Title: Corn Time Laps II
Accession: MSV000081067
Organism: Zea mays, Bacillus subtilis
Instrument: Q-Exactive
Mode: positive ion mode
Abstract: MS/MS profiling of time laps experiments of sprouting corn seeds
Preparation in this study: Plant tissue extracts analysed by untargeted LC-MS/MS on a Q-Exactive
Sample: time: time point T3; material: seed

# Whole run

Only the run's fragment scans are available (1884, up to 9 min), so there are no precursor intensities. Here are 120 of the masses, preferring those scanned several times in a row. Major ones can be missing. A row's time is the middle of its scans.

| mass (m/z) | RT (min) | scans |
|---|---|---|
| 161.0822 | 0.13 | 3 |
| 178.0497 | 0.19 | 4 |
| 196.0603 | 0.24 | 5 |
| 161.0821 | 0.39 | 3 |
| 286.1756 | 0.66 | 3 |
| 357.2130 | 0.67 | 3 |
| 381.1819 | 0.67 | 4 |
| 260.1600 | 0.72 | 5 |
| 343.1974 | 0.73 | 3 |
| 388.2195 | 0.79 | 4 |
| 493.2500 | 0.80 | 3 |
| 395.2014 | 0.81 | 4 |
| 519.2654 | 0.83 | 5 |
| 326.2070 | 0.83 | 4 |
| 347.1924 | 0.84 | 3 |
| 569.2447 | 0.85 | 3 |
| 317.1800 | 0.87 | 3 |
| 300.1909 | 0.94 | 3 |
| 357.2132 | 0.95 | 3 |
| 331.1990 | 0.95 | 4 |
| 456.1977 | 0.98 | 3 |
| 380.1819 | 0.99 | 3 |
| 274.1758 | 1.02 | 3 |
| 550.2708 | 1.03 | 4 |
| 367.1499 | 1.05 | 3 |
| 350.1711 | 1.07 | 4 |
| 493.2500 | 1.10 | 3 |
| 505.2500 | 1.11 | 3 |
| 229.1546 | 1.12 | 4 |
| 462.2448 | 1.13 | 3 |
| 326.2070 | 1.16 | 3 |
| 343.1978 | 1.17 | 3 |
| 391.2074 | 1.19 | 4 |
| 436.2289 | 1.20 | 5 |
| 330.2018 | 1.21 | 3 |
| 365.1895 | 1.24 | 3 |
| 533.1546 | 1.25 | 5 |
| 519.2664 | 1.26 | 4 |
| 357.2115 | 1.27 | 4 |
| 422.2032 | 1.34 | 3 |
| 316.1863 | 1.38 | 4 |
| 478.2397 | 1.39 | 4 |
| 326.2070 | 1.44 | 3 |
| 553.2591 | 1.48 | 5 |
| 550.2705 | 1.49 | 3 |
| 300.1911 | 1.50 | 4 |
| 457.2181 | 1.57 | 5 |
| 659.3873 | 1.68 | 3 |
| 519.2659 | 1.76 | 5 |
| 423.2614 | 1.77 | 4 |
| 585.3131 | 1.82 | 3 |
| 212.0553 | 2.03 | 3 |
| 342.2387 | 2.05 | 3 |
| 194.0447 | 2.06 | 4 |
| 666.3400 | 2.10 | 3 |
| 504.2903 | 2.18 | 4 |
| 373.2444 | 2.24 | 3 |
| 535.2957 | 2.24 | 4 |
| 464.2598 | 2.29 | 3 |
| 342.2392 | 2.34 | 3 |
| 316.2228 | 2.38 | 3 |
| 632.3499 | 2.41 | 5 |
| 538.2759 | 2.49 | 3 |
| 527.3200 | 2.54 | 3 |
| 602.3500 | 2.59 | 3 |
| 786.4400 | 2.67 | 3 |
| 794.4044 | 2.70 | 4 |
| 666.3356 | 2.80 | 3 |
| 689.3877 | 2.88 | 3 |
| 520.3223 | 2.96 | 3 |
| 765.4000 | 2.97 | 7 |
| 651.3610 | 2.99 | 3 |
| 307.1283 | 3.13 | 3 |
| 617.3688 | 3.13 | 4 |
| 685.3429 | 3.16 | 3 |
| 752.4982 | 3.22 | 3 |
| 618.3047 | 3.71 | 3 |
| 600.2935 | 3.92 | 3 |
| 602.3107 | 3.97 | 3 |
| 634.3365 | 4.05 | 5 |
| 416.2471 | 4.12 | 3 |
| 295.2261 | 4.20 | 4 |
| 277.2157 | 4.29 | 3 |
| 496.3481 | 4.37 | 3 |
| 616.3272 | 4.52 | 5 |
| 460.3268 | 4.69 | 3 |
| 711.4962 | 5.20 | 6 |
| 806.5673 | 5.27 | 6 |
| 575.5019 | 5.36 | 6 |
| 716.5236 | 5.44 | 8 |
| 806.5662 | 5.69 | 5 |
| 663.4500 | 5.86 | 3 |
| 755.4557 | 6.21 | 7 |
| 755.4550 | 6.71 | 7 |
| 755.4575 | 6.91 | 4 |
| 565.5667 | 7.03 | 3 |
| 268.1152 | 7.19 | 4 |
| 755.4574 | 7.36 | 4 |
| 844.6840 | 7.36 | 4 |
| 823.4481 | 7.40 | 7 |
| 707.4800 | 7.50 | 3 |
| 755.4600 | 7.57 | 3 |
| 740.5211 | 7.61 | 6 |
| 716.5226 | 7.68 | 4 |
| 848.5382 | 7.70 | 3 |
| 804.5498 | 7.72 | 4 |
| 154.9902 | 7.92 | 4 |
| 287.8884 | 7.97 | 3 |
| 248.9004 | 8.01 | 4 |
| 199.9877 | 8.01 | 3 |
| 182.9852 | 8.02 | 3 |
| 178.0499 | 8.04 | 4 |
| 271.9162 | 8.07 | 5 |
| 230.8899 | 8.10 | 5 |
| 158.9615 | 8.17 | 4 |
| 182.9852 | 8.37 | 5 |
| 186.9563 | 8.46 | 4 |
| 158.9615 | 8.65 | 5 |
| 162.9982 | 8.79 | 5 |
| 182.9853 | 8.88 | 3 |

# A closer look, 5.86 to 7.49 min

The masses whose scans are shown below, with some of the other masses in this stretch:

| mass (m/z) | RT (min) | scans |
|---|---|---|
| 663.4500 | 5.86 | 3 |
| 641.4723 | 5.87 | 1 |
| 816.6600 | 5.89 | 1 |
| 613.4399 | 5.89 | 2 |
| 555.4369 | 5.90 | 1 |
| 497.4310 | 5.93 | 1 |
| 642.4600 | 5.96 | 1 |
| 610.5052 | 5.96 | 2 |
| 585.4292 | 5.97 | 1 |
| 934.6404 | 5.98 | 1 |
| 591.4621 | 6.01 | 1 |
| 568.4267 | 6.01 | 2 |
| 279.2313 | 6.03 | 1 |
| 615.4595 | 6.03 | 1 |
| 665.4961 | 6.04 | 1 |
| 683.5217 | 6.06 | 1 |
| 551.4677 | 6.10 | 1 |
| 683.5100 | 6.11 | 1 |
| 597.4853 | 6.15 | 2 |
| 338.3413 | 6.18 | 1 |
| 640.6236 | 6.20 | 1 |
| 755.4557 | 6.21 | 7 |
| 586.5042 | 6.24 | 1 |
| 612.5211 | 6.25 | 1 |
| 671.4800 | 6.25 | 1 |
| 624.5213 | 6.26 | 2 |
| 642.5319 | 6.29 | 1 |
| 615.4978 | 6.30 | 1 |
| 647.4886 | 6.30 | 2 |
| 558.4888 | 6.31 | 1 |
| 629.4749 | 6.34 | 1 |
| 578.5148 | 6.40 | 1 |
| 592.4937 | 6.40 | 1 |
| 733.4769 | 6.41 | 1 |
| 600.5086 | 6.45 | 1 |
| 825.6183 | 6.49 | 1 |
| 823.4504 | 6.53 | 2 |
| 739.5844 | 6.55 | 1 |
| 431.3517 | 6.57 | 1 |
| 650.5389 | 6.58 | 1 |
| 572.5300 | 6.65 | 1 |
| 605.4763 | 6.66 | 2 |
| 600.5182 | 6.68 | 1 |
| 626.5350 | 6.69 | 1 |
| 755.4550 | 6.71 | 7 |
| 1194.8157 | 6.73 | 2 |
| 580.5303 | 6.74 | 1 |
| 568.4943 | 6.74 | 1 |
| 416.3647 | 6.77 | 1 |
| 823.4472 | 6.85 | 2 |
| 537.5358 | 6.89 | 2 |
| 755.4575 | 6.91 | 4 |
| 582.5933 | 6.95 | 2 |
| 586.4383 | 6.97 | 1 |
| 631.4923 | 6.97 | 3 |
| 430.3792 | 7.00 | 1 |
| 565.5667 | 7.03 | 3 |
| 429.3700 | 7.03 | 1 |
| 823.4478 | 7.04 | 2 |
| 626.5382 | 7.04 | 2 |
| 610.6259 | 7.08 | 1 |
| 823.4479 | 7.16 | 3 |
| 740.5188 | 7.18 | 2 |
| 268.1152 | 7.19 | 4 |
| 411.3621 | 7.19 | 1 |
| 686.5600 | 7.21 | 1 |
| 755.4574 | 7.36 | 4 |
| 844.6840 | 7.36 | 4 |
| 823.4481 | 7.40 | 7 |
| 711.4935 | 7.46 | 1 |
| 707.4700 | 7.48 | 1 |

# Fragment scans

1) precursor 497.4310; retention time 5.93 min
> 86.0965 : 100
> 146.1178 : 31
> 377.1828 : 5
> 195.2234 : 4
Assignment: Tentative composition C29H57N2O4+.
Peaks: 86.0965 C5H12N+; 146.1178 C7H16NO2+
Candidates for C29H56N2O4 [M+H]+, with the chance of each: 0.14 CCCCCCCCCCCC(=O)NC(CC(C)C)C(=O)NCCCCCCCCCCC(=O)O; 0.03 CCCCCCCCCCCCCCCCCCNC(=O)C(NC(=O)CCCC(=O)O)C(C)CC; 0.83 something else

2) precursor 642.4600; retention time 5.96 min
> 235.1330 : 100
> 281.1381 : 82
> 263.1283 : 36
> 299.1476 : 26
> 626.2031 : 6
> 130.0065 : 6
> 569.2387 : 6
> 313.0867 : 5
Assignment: Tentative composition C35H64NO9+. This ion alone may not settle the call.
Peaks: 235.1330 C14H19O3+; 263.1283 C15H19O4+; 281.1381 C15H21O5+; 299.1476 C15H23O6+

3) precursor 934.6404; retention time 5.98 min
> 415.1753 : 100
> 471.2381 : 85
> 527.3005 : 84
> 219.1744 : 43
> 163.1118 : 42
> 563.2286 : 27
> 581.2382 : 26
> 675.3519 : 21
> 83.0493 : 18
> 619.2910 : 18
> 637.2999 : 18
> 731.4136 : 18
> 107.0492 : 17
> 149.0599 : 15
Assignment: Likely CC(C)(C)c1cc(CCC(=O)OCC(CO)(COC(=O)CCc2cc(C(C)(C)C)c(O)c(C(C)(C)C)c2)COC(=O)CCc2cc(C(C)(C)C)c(O)c(C(C)(C)C)c2)cc(C(C)(C)C)c1O (C56H84O10, [M+NH4]+).
Peaks: 83.0493 C5H7O+; 107.0492 C7H7O+ hydroxybenzyl; 149.0599 C9H9O2+; 163.1118 C11H15O+; 219.1744 C15H23O+ from *Cc1cc(C(C)(C)C)c(O)c(C(C)(C)C)c1; 415.1753 C23H27O7+; 471.2381 C27H35O7+; 527.3005 C31H43O7+; 581.2382 C32H37O10+; 637.2999 C36H45O10+
Candidates for C56H84O10 [M+NH4]+, with the chance of each: 0.75 CC(C)(C)c1cc(CCC(=O)OCC(CO)(COC(=O)CCc2cc(C(C)(C)C)c(O)c(C(C)(C)C)c2)COC(=O)CCc2cc(C(C)(C)C)c(O)c(C(C)(C)C)c2)cc(C(C)(C)C)c1O; 0.25 something else

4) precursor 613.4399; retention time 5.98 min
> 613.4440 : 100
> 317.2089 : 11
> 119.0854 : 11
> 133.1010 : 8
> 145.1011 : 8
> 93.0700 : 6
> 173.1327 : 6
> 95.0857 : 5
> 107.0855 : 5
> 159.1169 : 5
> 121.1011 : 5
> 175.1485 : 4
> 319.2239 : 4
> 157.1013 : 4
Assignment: Ion C36H62NaO6+, likely [M+Na]+ of C36H62O6; structure open. This scan alone may not settle the call.
Peaks: 93.0700 C7H9+; 95.0857 C7H11+; 107.0855 C8H11+; 119.0854 C9H11+; 121.1011 C9H13+; 133.1010 C10H13+; 145.1011 C11H13+; 157.1013 C12H13+; 159.1169 C12H15+; 173.1327 C13H17+; 175.1485 C13H19+; 319.2239 C18H32NaO3+; 613.4440 precursor

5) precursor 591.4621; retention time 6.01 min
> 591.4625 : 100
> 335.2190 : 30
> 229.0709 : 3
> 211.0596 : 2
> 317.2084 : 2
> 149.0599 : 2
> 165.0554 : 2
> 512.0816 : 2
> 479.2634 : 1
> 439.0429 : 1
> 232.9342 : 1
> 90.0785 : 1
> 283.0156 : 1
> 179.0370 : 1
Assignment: Tentative composition C36H63O6+. This scan alone may not settle the call.

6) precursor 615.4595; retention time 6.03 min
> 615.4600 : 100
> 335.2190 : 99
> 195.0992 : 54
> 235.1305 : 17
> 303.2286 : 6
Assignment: Tentative composition C36H64NaO6+.
Peaks: 195.0992 C9H16NaO3+; 235.1305 C12H20NaO3+; 303.2286 C18H32NaO2+; 335.2190 C18H32NaO4+; 615.4600 precursor

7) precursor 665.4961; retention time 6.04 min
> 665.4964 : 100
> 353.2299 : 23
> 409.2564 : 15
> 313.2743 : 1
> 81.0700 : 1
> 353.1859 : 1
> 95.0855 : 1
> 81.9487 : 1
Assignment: Tentative composition C37H70NaO8+.
Peaks: 409.2564 C21H38NaO6+; 665.4964 precursor

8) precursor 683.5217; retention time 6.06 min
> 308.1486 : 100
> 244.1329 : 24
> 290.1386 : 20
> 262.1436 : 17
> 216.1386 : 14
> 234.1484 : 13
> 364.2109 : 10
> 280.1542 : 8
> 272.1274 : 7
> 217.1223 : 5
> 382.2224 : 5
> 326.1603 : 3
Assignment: Tentative composition C38H71N2O8+.
Peaks: 216.1386 C14H18NO+; 217.1223 C14H17O2+; 234.1484 C14H20NO2+; 244.1329 C15H18NO2+; 262.1436 C15H20NO3+; 272.1274 C16H18NO3+; 280.1542 C15H22NO4+; 290.1386 C16H20NO4+; 308.1486 C16H22NO5+; 364.2109 C20H30NO5+; 382.2224 C20H32NO6+

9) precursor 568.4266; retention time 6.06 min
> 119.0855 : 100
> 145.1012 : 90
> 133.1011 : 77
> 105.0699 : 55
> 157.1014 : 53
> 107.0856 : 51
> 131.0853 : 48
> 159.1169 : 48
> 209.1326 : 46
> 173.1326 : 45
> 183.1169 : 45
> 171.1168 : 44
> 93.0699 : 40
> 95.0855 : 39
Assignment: Low-mass fragments fit 173.1326 C13H17+, 171.1168 C13H15+, 159.1169 C12H15+, 157.1014 C12H13+, 145.1012 C11H13+, 133.1011 C10H13+, 131.0853 C10H11+, 119.0855 C9H11+, 107.0856 C8H11+, 105.0699 C8H9+, 95.0855 C7H11+, 93.0699 C7H9+. Formula candidates: C36H59NO2P+ 0.09.

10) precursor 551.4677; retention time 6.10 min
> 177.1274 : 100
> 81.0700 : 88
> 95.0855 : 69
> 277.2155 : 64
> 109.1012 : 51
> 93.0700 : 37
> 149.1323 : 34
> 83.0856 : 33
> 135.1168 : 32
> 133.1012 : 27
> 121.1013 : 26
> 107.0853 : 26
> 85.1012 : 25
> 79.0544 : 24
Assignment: Tentative composition C34H63O5+.
Peaks: 79.0544 C6H7+; 81.0700 C6H9+; 83.0856 C6H11+; 85.1012 C6H13+; 93.0700 C7H9+; 95.0855 C7H11+; 107.0853 C8H11+; 109.1012 C8H13+; 121.1013 C9H13+; 133.1012 C10H13+; 135.1168 C10H15+; 149.1323 C11H17+; 177.1274 C12H17O+; 277.2155 C18H29O2+

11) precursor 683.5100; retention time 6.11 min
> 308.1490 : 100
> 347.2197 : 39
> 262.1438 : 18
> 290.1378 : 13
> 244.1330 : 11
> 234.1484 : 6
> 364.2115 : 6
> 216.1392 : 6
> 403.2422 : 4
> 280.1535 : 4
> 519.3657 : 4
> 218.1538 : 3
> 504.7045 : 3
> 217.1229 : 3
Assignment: Formula candidates: C38H72N2O6P+ 0.12.

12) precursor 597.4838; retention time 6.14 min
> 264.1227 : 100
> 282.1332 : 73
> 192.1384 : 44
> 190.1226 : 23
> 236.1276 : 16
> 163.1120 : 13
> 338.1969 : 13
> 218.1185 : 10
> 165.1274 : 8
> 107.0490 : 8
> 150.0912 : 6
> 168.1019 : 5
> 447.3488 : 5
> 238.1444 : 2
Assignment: Tentative composition C34H65N2O6+. This ion alone may not settle the call.
Peaks: 107.0490 C7H7O+; 150.0912 C9H12NO+; 163.1120 C11H15O+; 165.1274 C11H17O+; 168.1019 C9H14NO2+; 190.1226 C12H16NO+; 192.1384 C12H18NO+; 218.1185 C13H16NO2+; 236.1276 C13H18NO3+; 264.1227 C14H18NO4+; 282.1332 C14H20NO5+

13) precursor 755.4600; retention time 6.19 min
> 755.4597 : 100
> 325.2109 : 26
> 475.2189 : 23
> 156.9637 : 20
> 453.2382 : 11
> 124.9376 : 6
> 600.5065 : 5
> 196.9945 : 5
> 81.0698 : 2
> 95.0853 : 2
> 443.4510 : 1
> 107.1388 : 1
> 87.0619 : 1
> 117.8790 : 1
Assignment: Low-mass fragments fit 95.0853 C7H11+, 81.0698 C6H9+.

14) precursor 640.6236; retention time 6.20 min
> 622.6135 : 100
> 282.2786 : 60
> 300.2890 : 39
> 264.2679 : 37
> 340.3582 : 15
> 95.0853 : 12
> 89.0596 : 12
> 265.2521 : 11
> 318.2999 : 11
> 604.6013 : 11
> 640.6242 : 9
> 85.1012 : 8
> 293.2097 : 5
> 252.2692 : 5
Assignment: Likely the lipid Cer 40:0;O3 (C40H81NO4, [M+H]+).
Peaks: 85.1012 C6H13+; 95.0853 C7H11+; 252.2692 C17H34N+; 264.2679 C18H34N+; 265.2521 C18H33O+; 282.2786 C18H36NO+; 300.2890 C18H38NO2+; 318.2999 C18H40NO3+; 340.3582 C22H46NO+; 604.6013 C40H78NO2+ (2 H2O lost); 622.6135 C40H80NO3+ (H2O lost); 640.6242 precursor

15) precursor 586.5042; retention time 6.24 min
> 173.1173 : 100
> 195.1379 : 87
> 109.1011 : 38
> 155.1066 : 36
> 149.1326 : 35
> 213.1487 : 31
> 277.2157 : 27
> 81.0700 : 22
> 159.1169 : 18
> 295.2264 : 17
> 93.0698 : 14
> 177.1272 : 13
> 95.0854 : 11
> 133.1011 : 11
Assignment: Ion C34H68NO6+, likely [M+NH4]+ of C34H64O6; structure open. This scan alone may not settle the call.
Peaks: 81.0700 C6H9+; 93.0698 C7H9+; 95.0854 C7H11+; 109.1011 C8H13+; 133.1011 C10H13+; 149.1326 C11H17+; 155.1066 C9H15O2+; 159.1169 C12H15+; 173.1173 C9H17O3+; 177.1272 C12H17O+; 195.1379 C12H19O2+; 213.1487 C12H21O3+; 277.2157 C18H29O2+; 295.2264 C18H31O3+

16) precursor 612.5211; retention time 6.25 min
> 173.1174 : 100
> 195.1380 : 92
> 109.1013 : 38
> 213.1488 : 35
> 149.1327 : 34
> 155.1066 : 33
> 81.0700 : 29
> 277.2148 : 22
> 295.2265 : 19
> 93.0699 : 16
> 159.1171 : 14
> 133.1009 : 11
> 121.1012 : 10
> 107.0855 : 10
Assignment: Tentative composition C36H70NO6+.
Peaks: 81.0700 C6H9+; 93.0699 C7H9+; 107.0855 C8H11+; 109.1013 C8H13+; 121.1012 C9H13+; 133.1009 C10H13+; 149.1327 C11H17+; 155.1066 C9H15O2+; 159.1171 C12H15+; 173.1174 C9H17O3+; 195.1380 C12H19O2+; 213.1488 C12H21O3+; 277.2148 C18H29O2+; 295.2265 C18H31O3+

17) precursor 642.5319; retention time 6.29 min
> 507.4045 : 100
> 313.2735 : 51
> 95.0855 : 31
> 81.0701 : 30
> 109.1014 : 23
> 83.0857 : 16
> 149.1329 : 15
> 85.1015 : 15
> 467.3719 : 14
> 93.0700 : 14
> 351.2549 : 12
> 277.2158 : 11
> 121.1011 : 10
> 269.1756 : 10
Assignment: Tentative composition C37H72NO7+.
Peaks: 81.0701 C6H9+; 83.0857 C6H11+; 85.1015 C6H13+; 93.0700 C7H9+; 95.0855 C7H11+; 109.1014 C8H13+; 121.1011 C9H13+; 149.1329 C11H17+; 269.1756 C15H25O4+; 277.2158 C18H29O2+; 313.2735 C19H37O3+; 467.3719 C28H51O5+

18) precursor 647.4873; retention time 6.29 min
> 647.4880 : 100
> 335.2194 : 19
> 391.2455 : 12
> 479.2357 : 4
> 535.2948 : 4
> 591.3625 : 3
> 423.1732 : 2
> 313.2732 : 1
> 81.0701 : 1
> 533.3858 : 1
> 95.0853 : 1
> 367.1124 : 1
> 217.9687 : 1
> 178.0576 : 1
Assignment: Tentative composition C37H68NaO7+. This scan alone may not settle the call.
Peaks: 81.0701 C6H9+; 313.2732 C19H37O3+; 391.2455 C21H36NaO5+; 647.4880 precursor

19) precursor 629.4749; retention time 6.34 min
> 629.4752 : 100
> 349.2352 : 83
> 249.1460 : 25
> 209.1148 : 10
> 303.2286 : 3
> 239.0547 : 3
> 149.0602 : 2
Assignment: Ion C37H66NaO6+, likely [M+Na]+ of C37H66O6; structure open. This ion alone may not settle the call.
Peaks: 209.1148 C10H18NaO3+; 249.1460 C13H22NaO3+; 629.4752 precursor

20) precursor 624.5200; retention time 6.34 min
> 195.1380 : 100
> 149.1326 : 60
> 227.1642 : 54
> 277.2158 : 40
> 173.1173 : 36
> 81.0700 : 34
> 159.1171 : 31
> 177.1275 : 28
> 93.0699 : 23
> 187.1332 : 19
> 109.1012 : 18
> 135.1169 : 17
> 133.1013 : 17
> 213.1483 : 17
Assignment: Comes out with scan 19, and the two masses fit one molecule, C37H66O6, as [M+Na]+ there and [M+NH4]+ here. The ion is then C37H70NO6+.
Peaks: 81.0700 C6H9+; 93.0699 C7H9+; 109.1012 C8H13+; 133.1013 C10H13+; 135.1169 C10H15+; 149.1326 C11H17+; 159.1171 C12H15+; 173.1173 C9H17O3+; 177.1275 C12H17O+; 187.1332 C10H19O3+; 195.1380 C12H19O2+; 213.1483 C12H21O3+; 227.1642 C13H23O3+; 277.2158 C18H29O2+

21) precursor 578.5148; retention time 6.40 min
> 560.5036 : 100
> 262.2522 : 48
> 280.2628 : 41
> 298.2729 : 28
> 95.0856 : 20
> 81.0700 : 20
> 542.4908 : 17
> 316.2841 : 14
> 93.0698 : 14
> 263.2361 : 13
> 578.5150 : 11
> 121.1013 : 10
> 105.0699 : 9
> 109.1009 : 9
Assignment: Ion C36H68NO4+, likely [M+H]+ of C36H67NO4; structure open.
Peaks: 81.0700 C6H9+; 93.0698 C7H9+; 95.0856 C7H11+; 105.0699 C8H9+; 109.1009 C8H13+; 121.1013 C9H13+; 262.2522 C18H32N+; 263.2361 C18H31O+; 280.2628 C18H34NO+; 298.2729 C18H36NO2+; 316.2841 C18H38NO3+; 542.4908 C36H64NO2+ (2 H2O lost); 560.5036 C36H66NO3+ (H2O lost); 578.5150 precursor

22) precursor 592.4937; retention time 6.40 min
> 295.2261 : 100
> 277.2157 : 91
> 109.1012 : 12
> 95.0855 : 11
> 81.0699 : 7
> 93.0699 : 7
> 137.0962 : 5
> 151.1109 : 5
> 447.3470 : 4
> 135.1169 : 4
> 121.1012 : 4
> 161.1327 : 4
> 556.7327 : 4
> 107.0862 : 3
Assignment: Ion C36H66NO5+, likely [M+NH4]+ of C36H62O5; structure open.
Peaks: 81.0699 C6H9+; 93.0699 C7H9+; 95.0855 C7H11+; 109.1012 C8H13+; 121.1012 C9H13+; 135.1169 C10H15+; 137.0962 C9H13O+; 151.1109 C10H15O+; 277.2157 C18H29O2+; 295.2261 C18H31O3+; 447.3470 C28H47O4+

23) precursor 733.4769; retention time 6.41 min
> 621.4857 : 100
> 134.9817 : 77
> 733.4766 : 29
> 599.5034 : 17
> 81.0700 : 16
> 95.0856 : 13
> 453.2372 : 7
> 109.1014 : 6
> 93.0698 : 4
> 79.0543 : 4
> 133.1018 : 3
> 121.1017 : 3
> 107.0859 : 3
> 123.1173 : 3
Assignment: Tentative composition C40H71NaO8P+. Class: Glycerophospholipids.
Peaks: 81.0700 C6H9+; 93.0698 C7H9+; 95.0856 C7H11+; 109.1014 C8H13+; 134.9817 CH5NaO4P+; 733.4766 precursor

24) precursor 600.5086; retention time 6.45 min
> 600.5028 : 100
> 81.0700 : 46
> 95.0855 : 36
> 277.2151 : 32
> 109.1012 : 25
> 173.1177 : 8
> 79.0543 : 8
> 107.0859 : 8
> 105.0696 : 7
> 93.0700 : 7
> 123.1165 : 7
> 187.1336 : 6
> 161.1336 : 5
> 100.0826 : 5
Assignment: Low-mass fragments fit 161.1336 C12H17+, 123.1165 C9H15+, 109.1012 C8H13+, 107.0859 C8H11+, 105.0696 C8H9+, 95.0855 C7H11+, 93.0700 C7H9+, 81.0700 C6H9+, 79.0543 C6H7+. Formula candidates: C37H66N3O3+ 0.16.

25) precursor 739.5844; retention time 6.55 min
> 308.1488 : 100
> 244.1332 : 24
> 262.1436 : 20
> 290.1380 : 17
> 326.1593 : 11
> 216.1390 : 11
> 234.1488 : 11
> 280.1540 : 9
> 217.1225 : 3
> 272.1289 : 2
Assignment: Formula candidates: C42H79N2O8+ 0.09.

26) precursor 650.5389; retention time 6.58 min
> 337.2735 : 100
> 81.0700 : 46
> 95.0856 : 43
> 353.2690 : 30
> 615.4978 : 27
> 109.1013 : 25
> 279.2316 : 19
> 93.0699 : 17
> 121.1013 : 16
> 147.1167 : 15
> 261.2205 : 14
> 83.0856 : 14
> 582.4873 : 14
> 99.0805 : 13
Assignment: Tentative composition C39H72NO6+.
Peaks: 81.0700 C6H9+; 83.0856 C6H11+; 93.0699 C7H9+; 95.0856 C7H11+; 99.0805 C6H11O+; 109.1013 C8H13+; 121.1013 C9H13+; 147.1167 C11H15+; 261.2205 C18H29O+; 279.2316 C18H31O2+; 337.2735 C21H37O3+; 353.2690 C21H37O4+; 582.4873 C38H64NO3+; 615.4978 C39H67O5+ (H2O + NH3 lost)

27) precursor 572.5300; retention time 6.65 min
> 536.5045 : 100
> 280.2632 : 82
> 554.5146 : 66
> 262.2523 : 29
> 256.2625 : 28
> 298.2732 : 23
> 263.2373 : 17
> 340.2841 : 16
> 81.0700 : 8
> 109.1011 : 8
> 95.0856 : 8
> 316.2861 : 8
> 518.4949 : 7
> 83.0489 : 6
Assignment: Low-mass fragments fit 109.1011 C8H13+, 95.0856 C7H11+, 81.0700 C6H9+.

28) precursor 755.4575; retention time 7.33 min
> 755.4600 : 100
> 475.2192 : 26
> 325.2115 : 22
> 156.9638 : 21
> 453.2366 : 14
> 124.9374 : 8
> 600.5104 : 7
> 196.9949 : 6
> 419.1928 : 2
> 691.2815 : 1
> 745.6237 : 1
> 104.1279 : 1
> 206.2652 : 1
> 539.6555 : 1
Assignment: Formula candidates: C41H73O6P2S+ 0.08.

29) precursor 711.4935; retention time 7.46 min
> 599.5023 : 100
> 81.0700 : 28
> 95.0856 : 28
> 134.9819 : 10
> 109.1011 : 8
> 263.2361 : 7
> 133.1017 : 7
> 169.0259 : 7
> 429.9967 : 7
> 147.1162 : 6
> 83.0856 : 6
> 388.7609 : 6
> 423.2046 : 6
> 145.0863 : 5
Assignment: Tentatively CCCCCC=CCC=CCCCCCCCC(=O)OCC(COP(=O)(O)OC)OC(=O)CCCCCCCC=CCC=CCCCCC or a related isomer (C40H71O8P, [M+H]+). This scan alone may not settle the call.
Peaks: 81.0700 C6H9+; 83.0856 C6H11+; 95.0856 C7H11+; 109.1011 C8H13+; 133.1017 C10H13+; 145.0863 C7H13O3+; 147.1162 C11H15+; 169.0259 C4H10O5P+; 263.2361 C18H31O+; 599.5023 C39H67O4+

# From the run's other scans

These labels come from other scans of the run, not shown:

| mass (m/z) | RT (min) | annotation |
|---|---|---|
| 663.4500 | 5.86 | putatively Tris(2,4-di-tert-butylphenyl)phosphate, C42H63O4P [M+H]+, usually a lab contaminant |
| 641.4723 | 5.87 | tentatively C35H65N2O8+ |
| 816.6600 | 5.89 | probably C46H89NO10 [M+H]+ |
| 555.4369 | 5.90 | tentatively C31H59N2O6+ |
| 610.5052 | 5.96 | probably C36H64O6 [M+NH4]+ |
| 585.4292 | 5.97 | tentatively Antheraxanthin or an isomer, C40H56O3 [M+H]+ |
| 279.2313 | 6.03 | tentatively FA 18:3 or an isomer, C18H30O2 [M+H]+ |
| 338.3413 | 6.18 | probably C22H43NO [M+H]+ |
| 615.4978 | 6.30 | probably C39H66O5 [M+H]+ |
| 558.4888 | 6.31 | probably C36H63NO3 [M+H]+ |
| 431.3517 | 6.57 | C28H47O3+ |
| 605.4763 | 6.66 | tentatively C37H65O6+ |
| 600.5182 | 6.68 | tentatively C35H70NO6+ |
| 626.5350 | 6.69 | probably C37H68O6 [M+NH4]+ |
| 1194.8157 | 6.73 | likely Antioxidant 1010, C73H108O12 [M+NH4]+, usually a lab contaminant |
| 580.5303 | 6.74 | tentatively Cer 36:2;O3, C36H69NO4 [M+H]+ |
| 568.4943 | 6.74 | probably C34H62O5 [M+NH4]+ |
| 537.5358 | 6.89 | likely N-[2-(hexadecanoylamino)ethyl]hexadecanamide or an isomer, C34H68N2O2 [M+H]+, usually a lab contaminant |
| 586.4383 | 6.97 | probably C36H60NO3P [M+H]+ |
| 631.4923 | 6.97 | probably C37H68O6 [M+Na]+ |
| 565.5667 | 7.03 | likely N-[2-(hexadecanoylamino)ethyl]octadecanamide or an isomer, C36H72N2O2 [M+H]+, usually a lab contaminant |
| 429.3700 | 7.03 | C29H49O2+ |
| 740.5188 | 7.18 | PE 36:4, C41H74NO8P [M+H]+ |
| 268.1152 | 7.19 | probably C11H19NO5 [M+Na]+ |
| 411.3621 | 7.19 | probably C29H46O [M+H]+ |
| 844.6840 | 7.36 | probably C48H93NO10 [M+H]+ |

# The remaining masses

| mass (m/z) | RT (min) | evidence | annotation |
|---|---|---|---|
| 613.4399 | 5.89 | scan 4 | probably C36H62O6 [M+Na]+ |
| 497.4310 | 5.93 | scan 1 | tentatively C29H57N2O4+ |
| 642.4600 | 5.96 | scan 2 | tentatively C35H64NO9+ |
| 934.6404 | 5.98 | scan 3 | likely CC(C)(C)c1cc(CCC(=O)OCC(CO)(COC(=O)CCc2cc(C(C)(C)C)c(O)c(C(C)(C)C)c2)COC(=O)CCc2cc(C(C)(C)C)c(O)c(C(C)(C)C)c2)cc(C(C)(C)C)c1O, C56H84O10 [M+NH4]+, usually a lab contaminant |
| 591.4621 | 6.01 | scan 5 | tentatively C36H63O6+ |
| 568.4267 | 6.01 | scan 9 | not assigned |
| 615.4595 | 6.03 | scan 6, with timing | probably [M+Na]+ of the molecule that gives 610.5052 (C36H64O6) |
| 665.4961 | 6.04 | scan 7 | tentatively C37H70NaO8+ |
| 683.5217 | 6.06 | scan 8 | tentatively C38H71N2O8+ |
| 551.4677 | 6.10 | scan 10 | tentatively C34H63O5+ |
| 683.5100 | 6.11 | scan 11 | not assigned |
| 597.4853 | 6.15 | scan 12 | tentatively C34H65N2O6+ |
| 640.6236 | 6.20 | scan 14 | likely Cer 40:0;O3, C40H81NO4 [M+H]+ |
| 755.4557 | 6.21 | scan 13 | not assigned |
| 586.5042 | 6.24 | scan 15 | probably C34H64O6 [M+NH4]+ |
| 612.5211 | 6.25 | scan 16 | tentatively C36H70NO6+ |
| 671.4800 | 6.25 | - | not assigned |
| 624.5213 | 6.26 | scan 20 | probably C37H66O6 [M+NH4]+ |
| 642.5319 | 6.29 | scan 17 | tentatively C37H72NO7+ |
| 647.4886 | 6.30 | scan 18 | tentatively C37H68NaO7+ |
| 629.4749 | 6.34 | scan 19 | probably C37H66O6 [M+Na]+ |
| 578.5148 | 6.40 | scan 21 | probably C36H67NO4 [M+H]+ |
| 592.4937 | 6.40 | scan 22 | probably C36H62O5 [M+NH4]+ |
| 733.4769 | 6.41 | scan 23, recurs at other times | tentatively C40H71NaO8P+ (perhaps background, or a peak's tail) |
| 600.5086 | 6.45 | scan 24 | not assigned |
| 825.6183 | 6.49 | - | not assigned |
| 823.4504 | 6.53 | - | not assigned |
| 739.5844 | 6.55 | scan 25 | not assigned |
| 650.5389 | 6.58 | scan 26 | tentatively C39H72NO6+ |
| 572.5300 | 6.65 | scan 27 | not assigned |
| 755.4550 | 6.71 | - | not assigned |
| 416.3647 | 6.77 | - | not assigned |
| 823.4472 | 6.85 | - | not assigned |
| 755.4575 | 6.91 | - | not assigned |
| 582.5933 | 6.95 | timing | probably [M+NH4]+ of the molecule that gives 565.5667 (likely N-[2-(hexadecanoylamino)ethyl]octadecanamide or an isomer), usually a lab contaminant |
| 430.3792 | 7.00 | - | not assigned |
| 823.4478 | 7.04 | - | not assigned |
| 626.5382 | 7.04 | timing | probably [M+NH4]+ of the molecule that gives 631.4923 (C37H68O6) |
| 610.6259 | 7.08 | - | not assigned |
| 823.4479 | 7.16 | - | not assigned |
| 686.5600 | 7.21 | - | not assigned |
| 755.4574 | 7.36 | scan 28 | not assigned |
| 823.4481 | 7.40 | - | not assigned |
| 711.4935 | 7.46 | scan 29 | tentatively CCCCCC=CCC=CCCCCCCCC(=O)OCC(COP(=O)(O)OC)OC(=O)CCCCCCCC=CCC=CCCCCC or an isomer, C40H71O8P [M+H]+ |
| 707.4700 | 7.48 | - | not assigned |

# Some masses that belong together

- At 5.96 min, 2 masses probably come from one molecule, C36H64O6: 610.5052 [M+NH4]+ and 615.4595 [M+Na]+.
- At 6.97 min, 2 masses probably come from one molecule, C37H68O6: 631.4923 [M+Na]+ and 626.5382 [M+NH4]+.
- At 7.03 min, 2 masses probably come from one molecule, likely N-[2-(hexadecanoylamino)ethyl]octadecanamide or an isomer (C36H72N2O2), usually a lab contaminant: 565.5667 [M+H]+ and 582.5933 [M+NH4]+.